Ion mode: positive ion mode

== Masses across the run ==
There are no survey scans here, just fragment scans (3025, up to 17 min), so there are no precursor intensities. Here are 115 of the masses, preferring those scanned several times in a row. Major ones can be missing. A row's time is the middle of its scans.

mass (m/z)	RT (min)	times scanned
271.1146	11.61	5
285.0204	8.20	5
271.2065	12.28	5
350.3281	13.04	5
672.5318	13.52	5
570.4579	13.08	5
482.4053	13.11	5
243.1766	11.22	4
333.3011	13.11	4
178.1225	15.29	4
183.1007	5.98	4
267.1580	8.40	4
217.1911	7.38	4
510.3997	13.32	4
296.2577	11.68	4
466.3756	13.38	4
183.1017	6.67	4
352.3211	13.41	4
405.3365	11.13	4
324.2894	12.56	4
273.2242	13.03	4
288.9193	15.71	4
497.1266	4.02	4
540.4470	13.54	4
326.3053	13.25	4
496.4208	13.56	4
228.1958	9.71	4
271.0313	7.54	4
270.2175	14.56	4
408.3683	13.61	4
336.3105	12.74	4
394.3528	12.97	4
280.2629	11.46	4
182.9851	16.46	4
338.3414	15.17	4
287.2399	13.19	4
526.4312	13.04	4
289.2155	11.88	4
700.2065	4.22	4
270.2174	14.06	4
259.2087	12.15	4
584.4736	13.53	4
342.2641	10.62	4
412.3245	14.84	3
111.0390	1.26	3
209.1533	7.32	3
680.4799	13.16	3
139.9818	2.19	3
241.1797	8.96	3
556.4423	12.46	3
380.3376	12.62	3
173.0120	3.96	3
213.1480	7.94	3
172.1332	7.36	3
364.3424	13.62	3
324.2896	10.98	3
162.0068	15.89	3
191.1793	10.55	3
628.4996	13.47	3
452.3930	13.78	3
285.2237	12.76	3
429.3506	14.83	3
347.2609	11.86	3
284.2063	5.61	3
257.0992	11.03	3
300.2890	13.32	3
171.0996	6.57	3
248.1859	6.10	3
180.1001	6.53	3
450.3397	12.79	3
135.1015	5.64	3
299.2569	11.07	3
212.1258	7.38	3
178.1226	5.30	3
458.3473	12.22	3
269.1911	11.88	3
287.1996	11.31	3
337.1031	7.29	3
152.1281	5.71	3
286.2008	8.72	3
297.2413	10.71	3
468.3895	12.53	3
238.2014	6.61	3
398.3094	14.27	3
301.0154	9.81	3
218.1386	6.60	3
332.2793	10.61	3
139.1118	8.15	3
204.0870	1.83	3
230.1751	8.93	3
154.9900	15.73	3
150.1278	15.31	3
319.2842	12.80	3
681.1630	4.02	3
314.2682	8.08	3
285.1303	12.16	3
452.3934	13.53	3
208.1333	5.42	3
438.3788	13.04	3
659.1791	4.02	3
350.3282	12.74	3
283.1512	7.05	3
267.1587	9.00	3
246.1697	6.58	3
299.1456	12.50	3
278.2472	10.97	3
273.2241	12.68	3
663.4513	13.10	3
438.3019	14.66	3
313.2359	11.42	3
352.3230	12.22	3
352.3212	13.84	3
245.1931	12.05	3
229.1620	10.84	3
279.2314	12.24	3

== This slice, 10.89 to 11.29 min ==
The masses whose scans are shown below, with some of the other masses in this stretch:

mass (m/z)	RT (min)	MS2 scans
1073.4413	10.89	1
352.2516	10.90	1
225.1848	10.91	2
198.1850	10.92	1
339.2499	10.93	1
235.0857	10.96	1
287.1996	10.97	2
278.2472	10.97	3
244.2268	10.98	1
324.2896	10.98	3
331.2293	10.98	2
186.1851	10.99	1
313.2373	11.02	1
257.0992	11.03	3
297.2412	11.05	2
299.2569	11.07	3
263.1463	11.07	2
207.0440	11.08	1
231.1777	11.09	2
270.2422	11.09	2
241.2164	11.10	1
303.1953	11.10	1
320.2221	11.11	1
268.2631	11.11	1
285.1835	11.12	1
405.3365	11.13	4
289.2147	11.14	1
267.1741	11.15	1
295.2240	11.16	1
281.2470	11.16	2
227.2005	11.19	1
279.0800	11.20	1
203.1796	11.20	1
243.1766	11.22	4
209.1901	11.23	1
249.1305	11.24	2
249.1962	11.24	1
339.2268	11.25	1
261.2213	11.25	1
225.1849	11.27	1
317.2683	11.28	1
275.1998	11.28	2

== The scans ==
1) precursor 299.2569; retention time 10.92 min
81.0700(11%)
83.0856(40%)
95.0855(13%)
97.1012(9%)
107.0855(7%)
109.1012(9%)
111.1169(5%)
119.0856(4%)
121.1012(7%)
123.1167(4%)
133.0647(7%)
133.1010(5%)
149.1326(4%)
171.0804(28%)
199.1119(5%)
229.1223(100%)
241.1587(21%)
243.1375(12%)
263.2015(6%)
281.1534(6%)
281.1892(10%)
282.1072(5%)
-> Ion C18H35O3+, likely [M+H]+ of C18H34O3; structure open. Some main peaks are unassigned, so the spectrum may be mixed.

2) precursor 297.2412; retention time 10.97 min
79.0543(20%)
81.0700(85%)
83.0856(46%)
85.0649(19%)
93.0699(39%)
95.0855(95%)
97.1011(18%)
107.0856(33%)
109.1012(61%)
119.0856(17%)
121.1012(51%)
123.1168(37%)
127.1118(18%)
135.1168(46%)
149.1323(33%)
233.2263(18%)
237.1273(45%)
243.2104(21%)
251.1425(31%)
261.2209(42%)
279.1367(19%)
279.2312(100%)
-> Composition C18H33O3+; not identified further.
Peak assignments:
- m/z 79.0543 C6H7+
- m/z 81.0700 C6H9+
- m/z 83.0856 C6H11+
- m/z 85.0649 C5H9O+
- m/z 93.0699 C7H9+
- m/z 95.0855 C7H11+
- m/z 97.1011 C7H13+
- m/z 107.0856 C8H11+
- m/z 109.1012 C8H13+
- m/z 119.0856 C9H11+
- m/z 121.1012 C9H13+
- m/z 123.1168 C9H15+
- m/z 127.1118 C8H15O+
- m/z 135.1168 C10H15+
- m/z 149.1323 C11H17+
- m/z 233.2263 C17H29+ loss of CH2O2 + H2O
- m/z 243.2104 C18H27+ loss of 3 H2O
- m/z 261.2209 C18H29O+ loss of 2 H2O
- m/z 279.2312 C18H31O2+ loss of H2O

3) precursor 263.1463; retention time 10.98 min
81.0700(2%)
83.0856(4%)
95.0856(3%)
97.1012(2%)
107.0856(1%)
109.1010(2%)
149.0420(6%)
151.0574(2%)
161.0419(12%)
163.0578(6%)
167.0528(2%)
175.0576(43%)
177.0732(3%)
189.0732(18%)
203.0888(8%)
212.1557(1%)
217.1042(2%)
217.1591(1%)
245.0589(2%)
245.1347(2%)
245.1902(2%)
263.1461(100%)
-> Ion C16H23OS+, likely [M+H]+ of C16H22OS; structure open.
Peak assignments:
- m/z 83.0856 C6H11+
- m/z 95.0856 C7H11+
- m/z 97.1012 C7H13+
- m/z 109.1010 C8H13+
- m/z 149.0420 C9H9S+
- m/z 151.0574 C9H11S+
- m/z 161.0419 C10H9S+
- m/z 163.0578 C10H11S+
- m/z 167.0528 C9H11OS+ loss of C7H12
- m/z 175.0576 C11H11S+ loss of C5H12O
- m/z 177.0732 C11H13S+ loss of C5H10O
- m/z 189.0732 C12H13S+ loss of C4H10O
- m/z 203.0888 C13H15S+ loss of C3H8O
- m/z 217.1042 C14H17S+ loss of C2H6O
- m/z 263.1461 C16H23OS+ (precursor)
Structure candidates for C16H22OS [M+H]+, most likely first:
- 11% CC1(C)CCCC2(C)c3ccccc3S(=O)CC12 (in silico)
- 89% something else

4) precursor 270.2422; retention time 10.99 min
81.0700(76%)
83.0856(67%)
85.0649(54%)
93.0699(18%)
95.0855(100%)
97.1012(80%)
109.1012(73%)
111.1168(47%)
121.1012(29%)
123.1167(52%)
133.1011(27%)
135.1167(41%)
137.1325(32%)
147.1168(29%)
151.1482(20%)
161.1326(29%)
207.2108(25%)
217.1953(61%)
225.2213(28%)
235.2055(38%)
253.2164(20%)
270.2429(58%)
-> Composition C16H32NO2+; not identified further.
Peak assignments:
- m/z 81.0700 C6H9+
- m/z 83.0856 C6H11+
- m/z 85.0649 C5H9O+
- m/z 93.0699 C7H9+
- m/z 95.0855 C7H11+
- m/z 97.1012 C7H13+
- m/z 109.1012 C8H13+
- m/z 111.1168 C8H15+
- m/z 121.1012 C9H13+
- m/z 123.1167 C9H15+
- m/z 133.1011 C10H13+
- m/z 135.1167 C10H15+
- m/z 137.1325 C10H17+
- m/z 147.1168 C11H15+
- m/z 151.1482 C11H19+
- m/z 207.2108 C15H27+ loss of CH5NO2
- m/z 217.1953 C16H25+ loss of 2 H2O + NH3
- m/z 225.2213 C15H29O+ loss of CH3NO
- m/z 235.2055 C16H27O+ loss of H2O + NH3
- m/z 253.2164 C16H29O2+ loss of NH3
- m/z 270.2429 C16H32NO2+ (precursor)

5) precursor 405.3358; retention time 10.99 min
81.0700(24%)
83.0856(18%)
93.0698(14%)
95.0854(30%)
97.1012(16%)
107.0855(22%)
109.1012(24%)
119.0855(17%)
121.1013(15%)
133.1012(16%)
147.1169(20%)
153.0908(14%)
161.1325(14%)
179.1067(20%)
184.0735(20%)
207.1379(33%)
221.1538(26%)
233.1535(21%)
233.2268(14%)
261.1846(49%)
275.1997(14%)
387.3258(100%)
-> Composition C26H45O3+; not identified further.
Peak assignments:
- m/z 81.0700 C6H9+
- m/z 83.0856 C6H11+
- m/z 93.0698 C7H9+
- m/z 95.0854 C7H11+
- m/z 97.1012 C7H13+
- m/z 107.0855 C8H11+
- m/z 109.1012 C8H13+
- m/z 119.0855 C9H11+
- m/z 121.1013 C9H13+
- m/z 133.1012 C10H13+
- m/z 147.1169 C11H15+
- m/z 153.0908 C9H13O2+
- m/z 161.1325 C12H17+
- m/z 179.1067 C11H15O2+
- m/z 207.1379 C13H19O2+
- m/z 221.1538 C14H21O2+
- m/z 233.1535 C15H21O2+
- m/z 233.2268 C17H29+
- m/z 261.1846 C17H25O2+
- m/z 275.1997 C18H27O2+
- m/z 387.3258 C26H43O2+ loss of H2O

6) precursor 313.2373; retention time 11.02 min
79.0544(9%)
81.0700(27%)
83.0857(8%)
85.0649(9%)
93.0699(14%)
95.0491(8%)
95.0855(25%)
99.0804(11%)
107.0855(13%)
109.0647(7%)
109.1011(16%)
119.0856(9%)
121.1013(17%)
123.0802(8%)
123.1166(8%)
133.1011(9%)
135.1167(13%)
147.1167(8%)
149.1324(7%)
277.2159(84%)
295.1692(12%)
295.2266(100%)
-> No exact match. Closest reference: FA 18:2;O3 ([M+H-H2O]+ 311.2217), shifted by +2.0157 (+H2). That gives C18H33O4+. Most simply two more hydrogens (a reduced form), position undetermined. The formula is firmer than the structure.
Peak assignments:
- m/z 79.0544 C6H7+
- m/z 81.0700 C6H9+
- m/z 83.0857 C6H11+
- m/z 85.0649 C5H9O+
- m/z 93.0699 C7H9+
- m/z 95.0491 C6H7O+
- m/z 95.0855 C7H11+
- m/z 99.0804 C6H11O+
- m/z 107.0855 C8H11+
- m/z 109.0647 C7H9O+
- m/z 109.1011 C8H13+
- m/z 119.0856 C9H11+
- m/z 121.1013 C9H13+
- m/z 123.0802 C8H11O+
- m/z 123.1166 C9H15+
- m/z 133.1011 C10H13+
- m/z 135.1167 C10H15+
- m/z 147.1167 C11H15+
- m/z 149.1324 C11H17+
- m/z 277.2159 C18H29O2+ loss of 2 H2O
- m/z 295.2266 C18H31O3+ loss of H2O

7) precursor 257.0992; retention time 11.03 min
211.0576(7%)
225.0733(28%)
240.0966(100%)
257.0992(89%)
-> Ion C16H17OS+, likely [M+H]+ of C16H16OS; structure open.
Peak assignments:
- m/z 211.0576 C14H11S+ loss of C2H6O
- m/z 225.0733 C15H13S+ loss of CH4O
- m/z 240.0966 C16H16S+•
- m/z 257.0992 C16H17OS+ (precursor)
Structure candidates for C16H16OS [M+H]+, most likely first:
- 4% 3-ethyl-8-methyl-6H-benzo[c]thiochromene 5-oxide, CCc1ccc2c(c1)S(=O)Cc1cc(C)ccc1-2
- 3% 2,9,9-trimethylthioxanthene 10-oxide, Cc1ccc2c(c1)C(C)(C)c1ccccc1S2=O
- 3% CCc1ccc2c(c1)S(=O)c1cc(CC)ccc1-2 (in silico)
- 90% something else

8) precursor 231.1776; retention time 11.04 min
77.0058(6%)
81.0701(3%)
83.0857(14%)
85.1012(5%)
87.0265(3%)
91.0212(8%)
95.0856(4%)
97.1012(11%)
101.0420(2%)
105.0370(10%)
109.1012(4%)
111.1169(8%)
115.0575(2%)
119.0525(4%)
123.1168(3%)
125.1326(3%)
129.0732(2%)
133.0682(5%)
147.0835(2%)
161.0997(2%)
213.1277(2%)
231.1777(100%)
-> Ion C13H27OS+, likely [M+H]+ of C13H26OS; structure open.
Peak assignments:
- m/z 77.0058 C2H5OS+
- m/z 81.0701 C6H9+
- m/z 83.0857 C6H11+
- m/z 85.1012 C6H13+
- m/z 87.0265 C4H7S+
- m/z 91.0212 C3H7OS+
- m/z 95.0856 C7H11+
- m/z 97.1012 C7H13+
- m/z 101.0420 C5H9S+
- m/z 105.0370 C4H9OS+
- m/z 109.1012 C8H13+
- m/z 111.1169 C8H15+
- m/z 115.0575 C6H11S+
- m/z 119.0525 C5H11OS+
- m/z 123.1168 C9H15+
- m/z 125.1326 C9H17+
- m/z 129.0732 C7H13S+
- m/z 133.0682 C6H13OS+ loss of C7H14
- m/z 147.0835 C7H15OS+ loss of C6H12
- m/z 161.0997 C8H17OS+ loss of C5H10
- m/z 231.1777 C13H27OS+ (precursor)

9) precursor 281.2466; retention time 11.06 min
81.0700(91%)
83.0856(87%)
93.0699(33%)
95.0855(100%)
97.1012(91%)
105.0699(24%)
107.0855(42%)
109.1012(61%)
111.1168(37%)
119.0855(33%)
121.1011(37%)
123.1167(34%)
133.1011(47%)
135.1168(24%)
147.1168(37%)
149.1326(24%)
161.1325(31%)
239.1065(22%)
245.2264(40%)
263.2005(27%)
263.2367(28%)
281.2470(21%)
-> Composition C18H33O2+; not identified further. Likely class: Fatty Acyls.
Peak assignments:
- m/z 81.0700 C6H9+
- m/z 83.0856 C6H11+
- m/z 93.0699 C7H9+
- m/z 95.0855 C7H11+
- m/z 97.1012 C7H13+
- m/z 105.0699 C8H9+
- m/z 107.0855 C8H11+
- m/z 109.1012 C8H13+
- m/z 111.1168 C8H15+
- m/z 119.0855 C9H11+
- m/z 121.1011 C9H13+
- m/z 123.1167 C9H15+
- m/z 133.1011 C10H13+
- m/z 135.1168 C10H15+
- m/z 147.1168 C11H15+
- m/z 149.1326 C11H17+
- m/z 245.2264 C18H29+ loss of 2 H2O
- m/z 263.2367 C18H31O+ loss of H2O
- m/z 281.2470 C18H33O2+ (precursor)

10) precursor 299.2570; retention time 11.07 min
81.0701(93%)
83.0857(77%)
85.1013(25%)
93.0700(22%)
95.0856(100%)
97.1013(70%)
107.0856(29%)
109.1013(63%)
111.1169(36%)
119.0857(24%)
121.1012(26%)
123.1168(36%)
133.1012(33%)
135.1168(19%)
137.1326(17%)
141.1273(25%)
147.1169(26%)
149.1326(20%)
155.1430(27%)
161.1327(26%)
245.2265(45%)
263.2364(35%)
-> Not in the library, but it fragments like FA 18:2 offset by +18.0106 = +H2O. That gives C18H35O3+. Suggests water added: a hydrated form, or a less dehydrated ion of the same compound. The link is tentative.
Peak assignments:
- m/z 81.0701 C6H9+
- m/z 83.0857 C6H11+
- m/z 85.1013 C6H13+
- m/z 93.0700 C7H9+
- m/z 95.0856 C7H11+
- m/z 97.1013 C7H13+
- m/z 107.0856 C8H11+
- m/z 109.1013 C8H13+
- m/z 111.1169 C8H15+
- m/z 119.0857 C9H11+
- m/z 121.1012 C9H13+
- m/z 123.1168 C9H15+
- m/z 133.1012 C10H13+
- m/z 135.1168 C10H15+
- m/z 137.1326 C10H17+
- m/z 141.1273 C9H17O+
- m/z 147.1169 C11H15+
- m/z 149.1326 C11H17+
- m/z 155.1430 C10H19O+
- m/z 161.1327 C12H17+
- m/z 245.2265 C18H29+ loss of 3 H2O
- m/z 263.2364 C18H31O+ loss of 2 H2O

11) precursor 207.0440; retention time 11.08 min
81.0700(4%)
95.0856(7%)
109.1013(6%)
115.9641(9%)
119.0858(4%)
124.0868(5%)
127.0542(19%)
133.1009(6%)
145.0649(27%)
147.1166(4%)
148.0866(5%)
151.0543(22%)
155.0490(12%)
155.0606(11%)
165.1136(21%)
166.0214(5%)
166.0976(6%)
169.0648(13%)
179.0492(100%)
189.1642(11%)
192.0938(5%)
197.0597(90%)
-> Ion C14H7O2+, likely [M+H]+ of C14H6O2; structure open.

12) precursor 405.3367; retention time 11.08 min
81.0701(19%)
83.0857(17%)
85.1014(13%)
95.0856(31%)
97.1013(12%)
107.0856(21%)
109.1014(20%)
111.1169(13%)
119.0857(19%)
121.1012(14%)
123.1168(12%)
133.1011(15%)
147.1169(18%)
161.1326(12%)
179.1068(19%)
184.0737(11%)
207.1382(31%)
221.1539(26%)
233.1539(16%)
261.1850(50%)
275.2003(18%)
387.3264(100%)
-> Composition C26H45O3+; not identified further.
Peak assignments:
- m/z 81.0701 C6H9+
- m/z 83.0857 C6H11+
- m/z 85.1014 C6H13+
- m/z 95.0856 C7H11+
- m/z 97.1013 C7H13+
- m/z 107.0856 C8H11+
- m/z 109.1014 C8H13+
- m/z 111.1169 C8H15+
- m/z 119.0857 C9H11+
- m/z 121.1012 C9H13+
- m/z 123.1168 C9H15+
- m/z 133.1011 C10H13+
- m/z 147.1169 C11H15+
- m/z 161.1326 C12H17+
- m/z 179.1068 C11H15O2+
- m/z 207.1382 C13H19O2+
- m/z 221.1539 C14H21O2+
- m/z 233.1539 C15H21O2+
- m/z 261.1850 C17H25O2+
- m/z 275.2003 C18H27O2+
- m/z 387.3264 C26H43O2+ loss of H2O

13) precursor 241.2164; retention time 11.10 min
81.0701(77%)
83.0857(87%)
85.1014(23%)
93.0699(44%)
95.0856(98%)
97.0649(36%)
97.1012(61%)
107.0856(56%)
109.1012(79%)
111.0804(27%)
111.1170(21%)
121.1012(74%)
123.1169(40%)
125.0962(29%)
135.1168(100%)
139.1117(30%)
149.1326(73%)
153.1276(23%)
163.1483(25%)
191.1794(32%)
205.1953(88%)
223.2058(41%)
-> Composition C15H29O2+; not identified further.
Peak assignments:
- m/z 81.0701 C6H9+
- m/z 83.0857 C6H11+
- m/z 85.1014 C6H13+
- m/z 93.0699 C7H9+
- m/z 95.0856 C7H11+
- m/z 97.0649 C6H9O+
- m/z 97.1012 C7H13+
- m/z 107.0856 C8H11+
- m/z 109.1012 C8H13+
- m/z 111.0804 C7H11O+
- m/z 111.1170 C8H15+
- m/z 121.1012 C9H13+
- m/z 123.1169 C9H15+
- m/z 125.0962 C8H13O+
- m/z 139.1117 C9H15O+
- m/z 153.1276 C10H17O+ loss of C5H12O
- m/z 163.1483 C12H19+
- m/z 191.1794 C14H23+
- m/z 205.1953 C15H25+ loss of 2 H2O
- m/z 223.2058 C15H27O+ loss of H2O

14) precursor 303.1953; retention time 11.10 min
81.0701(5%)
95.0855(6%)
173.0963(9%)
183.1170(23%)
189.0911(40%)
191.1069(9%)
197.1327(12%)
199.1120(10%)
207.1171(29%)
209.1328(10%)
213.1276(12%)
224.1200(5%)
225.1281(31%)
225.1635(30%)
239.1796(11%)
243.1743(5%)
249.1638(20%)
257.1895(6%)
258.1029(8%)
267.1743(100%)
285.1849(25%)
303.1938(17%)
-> Composition C19H27O3+; not identified further.
Peak assignments:
- m/z 81.0701 C6H9+
- m/z 95.0855 C7H11+
- m/z 173.0963 C12H13O+
- m/z 183.1170 C14H15+
- m/z 189.0911 C12H13O2+
- m/z 191.1069 C12H15O2+
- m/z 197.1327 C15H17+
- m/z 199.1120 C14H15O+
- m/z 207.1171 C16H15+
- m/z 209.1328 C16H17+
- m/z 213.1276 C15H17O+ loss of C4H10O2
- m/z 225.1281 C16H17O+
- m/z 225.1635 C17H21+ loss of C2H6O3
- m/z 239.1796 C18H23+ loss of CH2O2 + H2O
- m/z 243.1743 C17H23O+ loss of C2H4O2
- m/z 249.1638 C19H21+ loss of 3 H2O
- m/z 257.1895 C18H25O+ loss of CH2O2
- m/z 267.1743 C19H23O+ loss of 2 H2O
- m/z 285.1849 C19H25O2+ loss of H2O
- m/z 303.1938 C19H27O3+ (precursor)

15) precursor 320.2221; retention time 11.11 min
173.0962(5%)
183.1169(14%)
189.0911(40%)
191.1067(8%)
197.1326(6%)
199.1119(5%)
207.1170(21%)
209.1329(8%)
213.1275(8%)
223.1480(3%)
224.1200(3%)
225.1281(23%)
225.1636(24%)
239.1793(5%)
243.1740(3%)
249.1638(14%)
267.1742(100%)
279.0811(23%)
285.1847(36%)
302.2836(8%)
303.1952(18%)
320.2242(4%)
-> Ion C19H30NO3+, likely [M+NH4]+ of C19H26O3; structure open.
Peak assignments:
- m/z 173.0962 C12H13O+
- m/z 189.0911 C12H13O2+
- m/z 191.1067 C12H15O2+
- m/z 207.1170 C16H15+
- m/z 209.1329 C16H17+
- m/z 225.1281 C16H17O+
- m/z 225.1636 C17H21+
- m/z 239.1793 C18H23+
- m/z 249.1638 C19H21+
- m/z 267.1742 C19H23O+ loss of 2 H2O + NH3
- m/z 285.1847 C19H25O2+ loss of H2O + NH3
- m/z 303.1952 C19H27O3+ loss of NH3
- m/z 320.2242 C19H30NO3+ (precursor)

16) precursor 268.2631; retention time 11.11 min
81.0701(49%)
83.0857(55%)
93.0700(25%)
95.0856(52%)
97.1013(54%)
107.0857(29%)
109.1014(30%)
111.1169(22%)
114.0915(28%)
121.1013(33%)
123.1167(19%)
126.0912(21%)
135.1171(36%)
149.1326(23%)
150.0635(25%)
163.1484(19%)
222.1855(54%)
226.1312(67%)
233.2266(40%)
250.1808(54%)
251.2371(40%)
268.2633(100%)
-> Best ion formula, uncertain: C17H34NO+.
Peak assignments:
- m/z 81.0701 C6H9+
- m/z 83.0857 C6H11+
- m/z 93.0700 C7H9+
- m/z 95.0856 C7H11+
- m/z 97.1013 C7H13+
- m/z 107.0857 C8H11+
- m/z 109.1014 C8H13+
- m/z 111.1169 C8H15+
- m/z 114.0915 C6H12NO+
- m/z 121.1013 C9H13+
- m/z 123.1167 C9H15+
- m/z 126.0912 C7H12NO+
- m/z 135.1171 C10H15+
- m/z 233.2266 C17H29+ loss of H2O + NH3
- m/z 251.2371 C17H31O+ loss of NH3
- m/z 268.2633 C17H34NO+ (precursor)

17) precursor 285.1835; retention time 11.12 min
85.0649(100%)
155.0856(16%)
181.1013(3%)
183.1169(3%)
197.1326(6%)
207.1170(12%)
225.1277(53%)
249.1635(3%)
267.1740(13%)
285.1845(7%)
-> Composition C19H25O2+; not identified further.
Peak assignments:
- m/z 85.0649 C5H9O+
- m/z 155.0856 C12H11+
- m/z 197.1326 C15H17+ loss of C4H8O2
- m/z 207.1170 C16H15+
- m/z 225.1277 C16H17O+ loss of C3H8O
- m/z 267.1740 C19H23O+ loss of H2O
- m/z 285.1845 C19H25O2+ (precursor)

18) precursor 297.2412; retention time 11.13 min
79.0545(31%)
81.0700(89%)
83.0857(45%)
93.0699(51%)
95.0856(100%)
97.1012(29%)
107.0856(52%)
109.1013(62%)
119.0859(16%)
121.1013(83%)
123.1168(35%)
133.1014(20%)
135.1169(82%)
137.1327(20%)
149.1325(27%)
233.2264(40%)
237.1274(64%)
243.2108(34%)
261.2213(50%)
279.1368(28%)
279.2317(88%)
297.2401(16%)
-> Composition C18H33O3+; not identified further.
Peak assignments:
- m/z 79.0545 C6H7+
- m/z 81.0700 C6H9+
- m/z 83.0857 C6H11+
- m/z 93.0699 C7H9+
- m/z 95.0856 C7H11+
- m/z 97.1012 C7H13+
- m/z 107.0856 C8H11+
- m/z 109.1013 C8H13+
- m/z 119.0859 C9H11+
- m/z 121.1013 C9H13+
- m/z 123.1168 C9H15+
- m/z 133.1014 C10H13+
- m/z 135.1169 C10H15+
- m/z 137.1327 C10H17+
- m/z 149.1325 C11H17+
- m/z 233.2264 C17H29+ loss of CH2O2 + H2O
- m/z 243.2108 C18H27+ loss of 3 H2O
- m/z 261.2213 C18H29O+ loss of 2 H2O
- m/z 279.2317 C18H31O2+ loss of H2O
- m/z 297.2401 C18H33O3+ (precursor)

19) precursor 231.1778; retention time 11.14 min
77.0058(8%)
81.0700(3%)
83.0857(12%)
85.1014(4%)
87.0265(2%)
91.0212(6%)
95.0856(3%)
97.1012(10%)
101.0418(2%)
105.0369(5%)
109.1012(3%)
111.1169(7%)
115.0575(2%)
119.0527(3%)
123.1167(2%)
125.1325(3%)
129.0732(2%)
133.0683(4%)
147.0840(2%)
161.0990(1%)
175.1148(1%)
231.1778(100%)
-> Ion C13H27OS+, likely [M+H]+ of C13H26OS; structure open.
Peak assignments:
- m/z 77.0058 C2H5OS+
- m/z 81.0700 C6H9+
- m/z 83.0857 C6H11+
- m/z 85.1014 C6H13+
- m/z 87.0265 C4H7S+
- m/z 91.0212 C3H7OS+
- m/z 95.0856 C7H11+
- m/z 97.1012 C7H13+
- m/z 101.0418 C5H9S+
- m/z 105.0369 C4H9OS+
- m/z 109.1012 C8H13+
- m/z 111.1169 C8H15+
- m/z 115.0575 C6H11S+
- m/z 119.0527 C5H11OS+
- m/z 123.1167 C9H15+
- m/z 125.1325 C9H17+
- m/z 129.0732 C7H13S+
- m/z 133.0683 C6H13OS+ loss of C7H14
- m/z 147.0840 C7H15OS+ loss of C6H12
- m/z 161.0990 C8H17OS+ loss of C5H10
- m/z 175.1148 C9H19OS+ loss of C4H8
- m/z 231.1778 C13H27OS+ (precursor)

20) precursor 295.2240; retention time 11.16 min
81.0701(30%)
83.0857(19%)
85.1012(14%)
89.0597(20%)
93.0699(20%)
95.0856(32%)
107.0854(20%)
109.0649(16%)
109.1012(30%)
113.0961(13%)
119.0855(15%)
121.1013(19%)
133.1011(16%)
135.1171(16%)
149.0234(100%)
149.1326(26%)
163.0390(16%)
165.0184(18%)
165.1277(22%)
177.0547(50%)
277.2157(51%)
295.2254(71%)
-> Best ion formula, uncertain: C18H31O3+.
Peak assignments:
- m/z 81.0701 C6H9+
- m/z 83.0857 C6H11+
- m/z 85.1012 C6H13+
- m/z 93.0699 C7H9+
- m/z 95.0856 C7H11+
- m/z 107.0854 C8H11+
- m/z 109.0649 C7H9O+
- m/z 109.1012 C8H13+
- m/z 113.0961 C7H13O+
- m/z 119.0855 C9H11+
- m/z 121.1013 C9H13+
- m/z 133.1011 C10H13+
- m/z 135.1171 C10H15+
- m/z 149.1326 C11H17+
- m/z 165.1277 C11H17O+
- m/z 277.2157 C18H29O2+ loss of H2O
- m/z 295.2254 C18H31O3+ (precursor)

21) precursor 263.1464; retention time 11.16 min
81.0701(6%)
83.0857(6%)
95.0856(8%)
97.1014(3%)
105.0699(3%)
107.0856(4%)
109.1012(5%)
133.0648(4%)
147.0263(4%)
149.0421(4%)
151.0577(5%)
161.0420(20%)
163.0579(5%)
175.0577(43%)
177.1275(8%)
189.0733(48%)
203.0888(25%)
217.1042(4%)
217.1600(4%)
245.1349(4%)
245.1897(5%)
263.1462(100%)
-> Ion C16H23OS+, likely [M+H]+ of C16H22OS; structure open.
Peak assignments:
- m/z 81.0701 C6H9+
- m/z 83.0857 C6H11+
- m/z 95.0856 C7H11+
- m/z 97.1014 C7H13+
- m/z 105.0699 C8H9+
- m/z 107.0856 C8H11+
- m/z 109.1012 C8H13+
- m/z 133.0648 C9H9O+
- m/z 147.0263 C9H7S+
- m/z 149.0421 C9H9S+
- m/z 151.0577 C9H11S+
- m/z 161.0420 C10H9S+
- m/z 163.0579 C10H11S+
- m/z 175.0577 C11H11S+ loss of C5H12O
- m/z 177.1275 C12H17O+ loss of C4H6S
- m/z 189.0733 C12H13S+ loss of C4H10O
- m/z 203.0888 C13H15S+ loss of C3H8O
- m/z 217.1042 C14H17S+ loss of C2H6O
- m/z 217.1600 C15H21O+ loss of CH2S
- m/z 245.1349 C16H21S+ loss of H2O
- m/z 263.1462 C16H23OS+ (precursor)
Structure candidates for C16H22OS [M+H]+, most likely first:
- 11% CC1(C)CCCC2(C)c3ccccc3S(=O)CC12 (in silico)
- 89% something else

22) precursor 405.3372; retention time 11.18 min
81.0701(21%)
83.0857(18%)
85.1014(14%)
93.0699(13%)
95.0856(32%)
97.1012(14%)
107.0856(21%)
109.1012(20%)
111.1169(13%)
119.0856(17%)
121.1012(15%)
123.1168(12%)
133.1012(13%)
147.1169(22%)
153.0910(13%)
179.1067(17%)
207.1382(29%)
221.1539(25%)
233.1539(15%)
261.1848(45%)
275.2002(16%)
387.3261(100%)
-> Level 3: related to the [M+H-H2O]+ ion of ChenoDeoxyCholic acid, CC(CCC(=O)O)C1CCC2C3C(O)CC4CC(O)CCC4(C)C3CCC12C, with +C2H6 (+30.0470 Da). That gives C26H45O3+. Treat the relationship as a lead only.
Peak assignments:
- m/z 81.0701 C6H9+
- m/z 83.0857 C6H11+
- m/z 93.0699 C7H9+
- m/z 95.0856 C7H11+
- m/z 97.1012 C7H13+
- m/z 107.0856 C8H11+
- m/z 109.1012 C8H13+
- m/z 111.1169 C8H15+
- m/z 119.0856 C9H11+
- m/z 121.1012 C9H13+
- m/z 123.1168 C9H15+
- m/z 133.1012 C10H13+
- m/z 147.1169 C11H15+
- m/z 207.1382 C13H19O2+
- m/z 221.1539 C14H21O2+
- m/z 261.1848 C17H25O2+
- m/z 275.2002 C18H27O2+
- m/z 387.3261 C26H43O2+ loss of H2O

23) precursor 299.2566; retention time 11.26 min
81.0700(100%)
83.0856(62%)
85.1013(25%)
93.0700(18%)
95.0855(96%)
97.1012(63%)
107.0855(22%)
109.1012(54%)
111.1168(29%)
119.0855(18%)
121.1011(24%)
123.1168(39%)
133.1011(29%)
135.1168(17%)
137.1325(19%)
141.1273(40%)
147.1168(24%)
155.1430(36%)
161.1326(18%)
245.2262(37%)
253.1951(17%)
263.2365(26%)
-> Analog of FA 18:2; mass difference +18.0106, +H2O. That gives C18H35O3+. Probably water added: a hydrated form, or a less dehydrated ion of the same compound; the site is not known. The formula is firmer than the structure.
Peak assignments:
- m/z 81.0700 C6H9+
- m/z 83.0856 C6H11+
- m/z 85.1013 C6H13+
- m/z 93.0700 C7H9+
- m/z 95.0855 C7H11+
- m/z 97.1012 C7H13+
- m/z 107.0855 C8H11+
- m/z 109.1012 C8H13+
- m/z 111.1168 C8H15+
- m/z 119.0855 C9H11+
- m/z 121.1011 C9H13+
- m/z 123.1168 C9H15+
- m/z 133.1011 C10H13+
- m/z 135.1168 C10H15+
- m/z 137.1325 C10H17+
- m/z 141.1273 C9H17O+
- m/z 147.1168 C11H15+
- m/z 155.1430 C10H19O+
- m/z 161.1326 C12H17+
- m/z 245.2262 C18H29+ loss of 3 H2O
- m/z 263.2365 C18H31O+ loss of 2 H2O

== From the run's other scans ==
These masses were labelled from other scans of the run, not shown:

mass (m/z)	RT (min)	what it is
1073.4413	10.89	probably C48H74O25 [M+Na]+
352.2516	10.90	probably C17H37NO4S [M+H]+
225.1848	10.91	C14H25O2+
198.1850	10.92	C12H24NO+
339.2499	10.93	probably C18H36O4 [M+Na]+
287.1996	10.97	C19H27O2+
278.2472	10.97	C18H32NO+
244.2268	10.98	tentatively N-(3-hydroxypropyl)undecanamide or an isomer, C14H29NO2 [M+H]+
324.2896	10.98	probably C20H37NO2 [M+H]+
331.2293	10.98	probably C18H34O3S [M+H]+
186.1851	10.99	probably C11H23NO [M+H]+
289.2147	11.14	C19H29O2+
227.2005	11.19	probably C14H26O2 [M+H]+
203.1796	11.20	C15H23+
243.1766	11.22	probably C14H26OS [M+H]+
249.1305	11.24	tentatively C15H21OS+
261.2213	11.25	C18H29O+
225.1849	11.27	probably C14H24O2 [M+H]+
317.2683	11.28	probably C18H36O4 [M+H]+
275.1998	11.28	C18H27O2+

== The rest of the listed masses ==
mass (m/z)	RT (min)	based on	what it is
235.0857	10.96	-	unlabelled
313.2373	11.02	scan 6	C18H33O4+
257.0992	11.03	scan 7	probably C16H16OS [M+H]+
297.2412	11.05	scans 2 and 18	C18H33O3+
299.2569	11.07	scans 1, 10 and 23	probably C18H34O3 [M+H]+ (the spectrum may be mixed)
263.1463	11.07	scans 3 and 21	probably C16H22OS [M+H]+
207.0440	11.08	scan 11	probably C14H6O2 [M+H]+
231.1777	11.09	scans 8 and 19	probably C13H26OS [M+H]+
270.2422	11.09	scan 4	C16H32NO2+
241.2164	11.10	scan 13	C15H29O2+
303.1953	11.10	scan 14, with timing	probably [M+H]+ of the molecule that gives 320.2221 (C19H26O3)
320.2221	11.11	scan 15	probably C19H26O3 [M+NH4]+
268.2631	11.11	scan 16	tentatively C17H34NO+
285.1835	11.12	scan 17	C19H25O2+
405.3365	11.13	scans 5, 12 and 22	C26H45O3+
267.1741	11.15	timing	probably [M+H-2H2O]+ of the molecule that gives 320.2221 (C19H26O3)
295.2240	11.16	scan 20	tentatively C18H31O3+
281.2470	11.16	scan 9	C18H33O2+
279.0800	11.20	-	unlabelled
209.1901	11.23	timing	probably [M+H-H2O]+ of the molecule that gives 227.2005 (C14H26O2)
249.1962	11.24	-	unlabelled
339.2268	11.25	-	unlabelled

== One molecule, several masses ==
- At 11.11 min, 3 masses probably come from one molecule, C19H26O3: 320.2221 [M+NH4]+, 303.1953 [M+H]+ and 267.1741 [M+H-2H2O]+.
- At 11.19 min, 2 masses probably come from one molecule, C14H26O2: 227.2005 [M+H]+ and 209.1901 [M+H-H2O]+.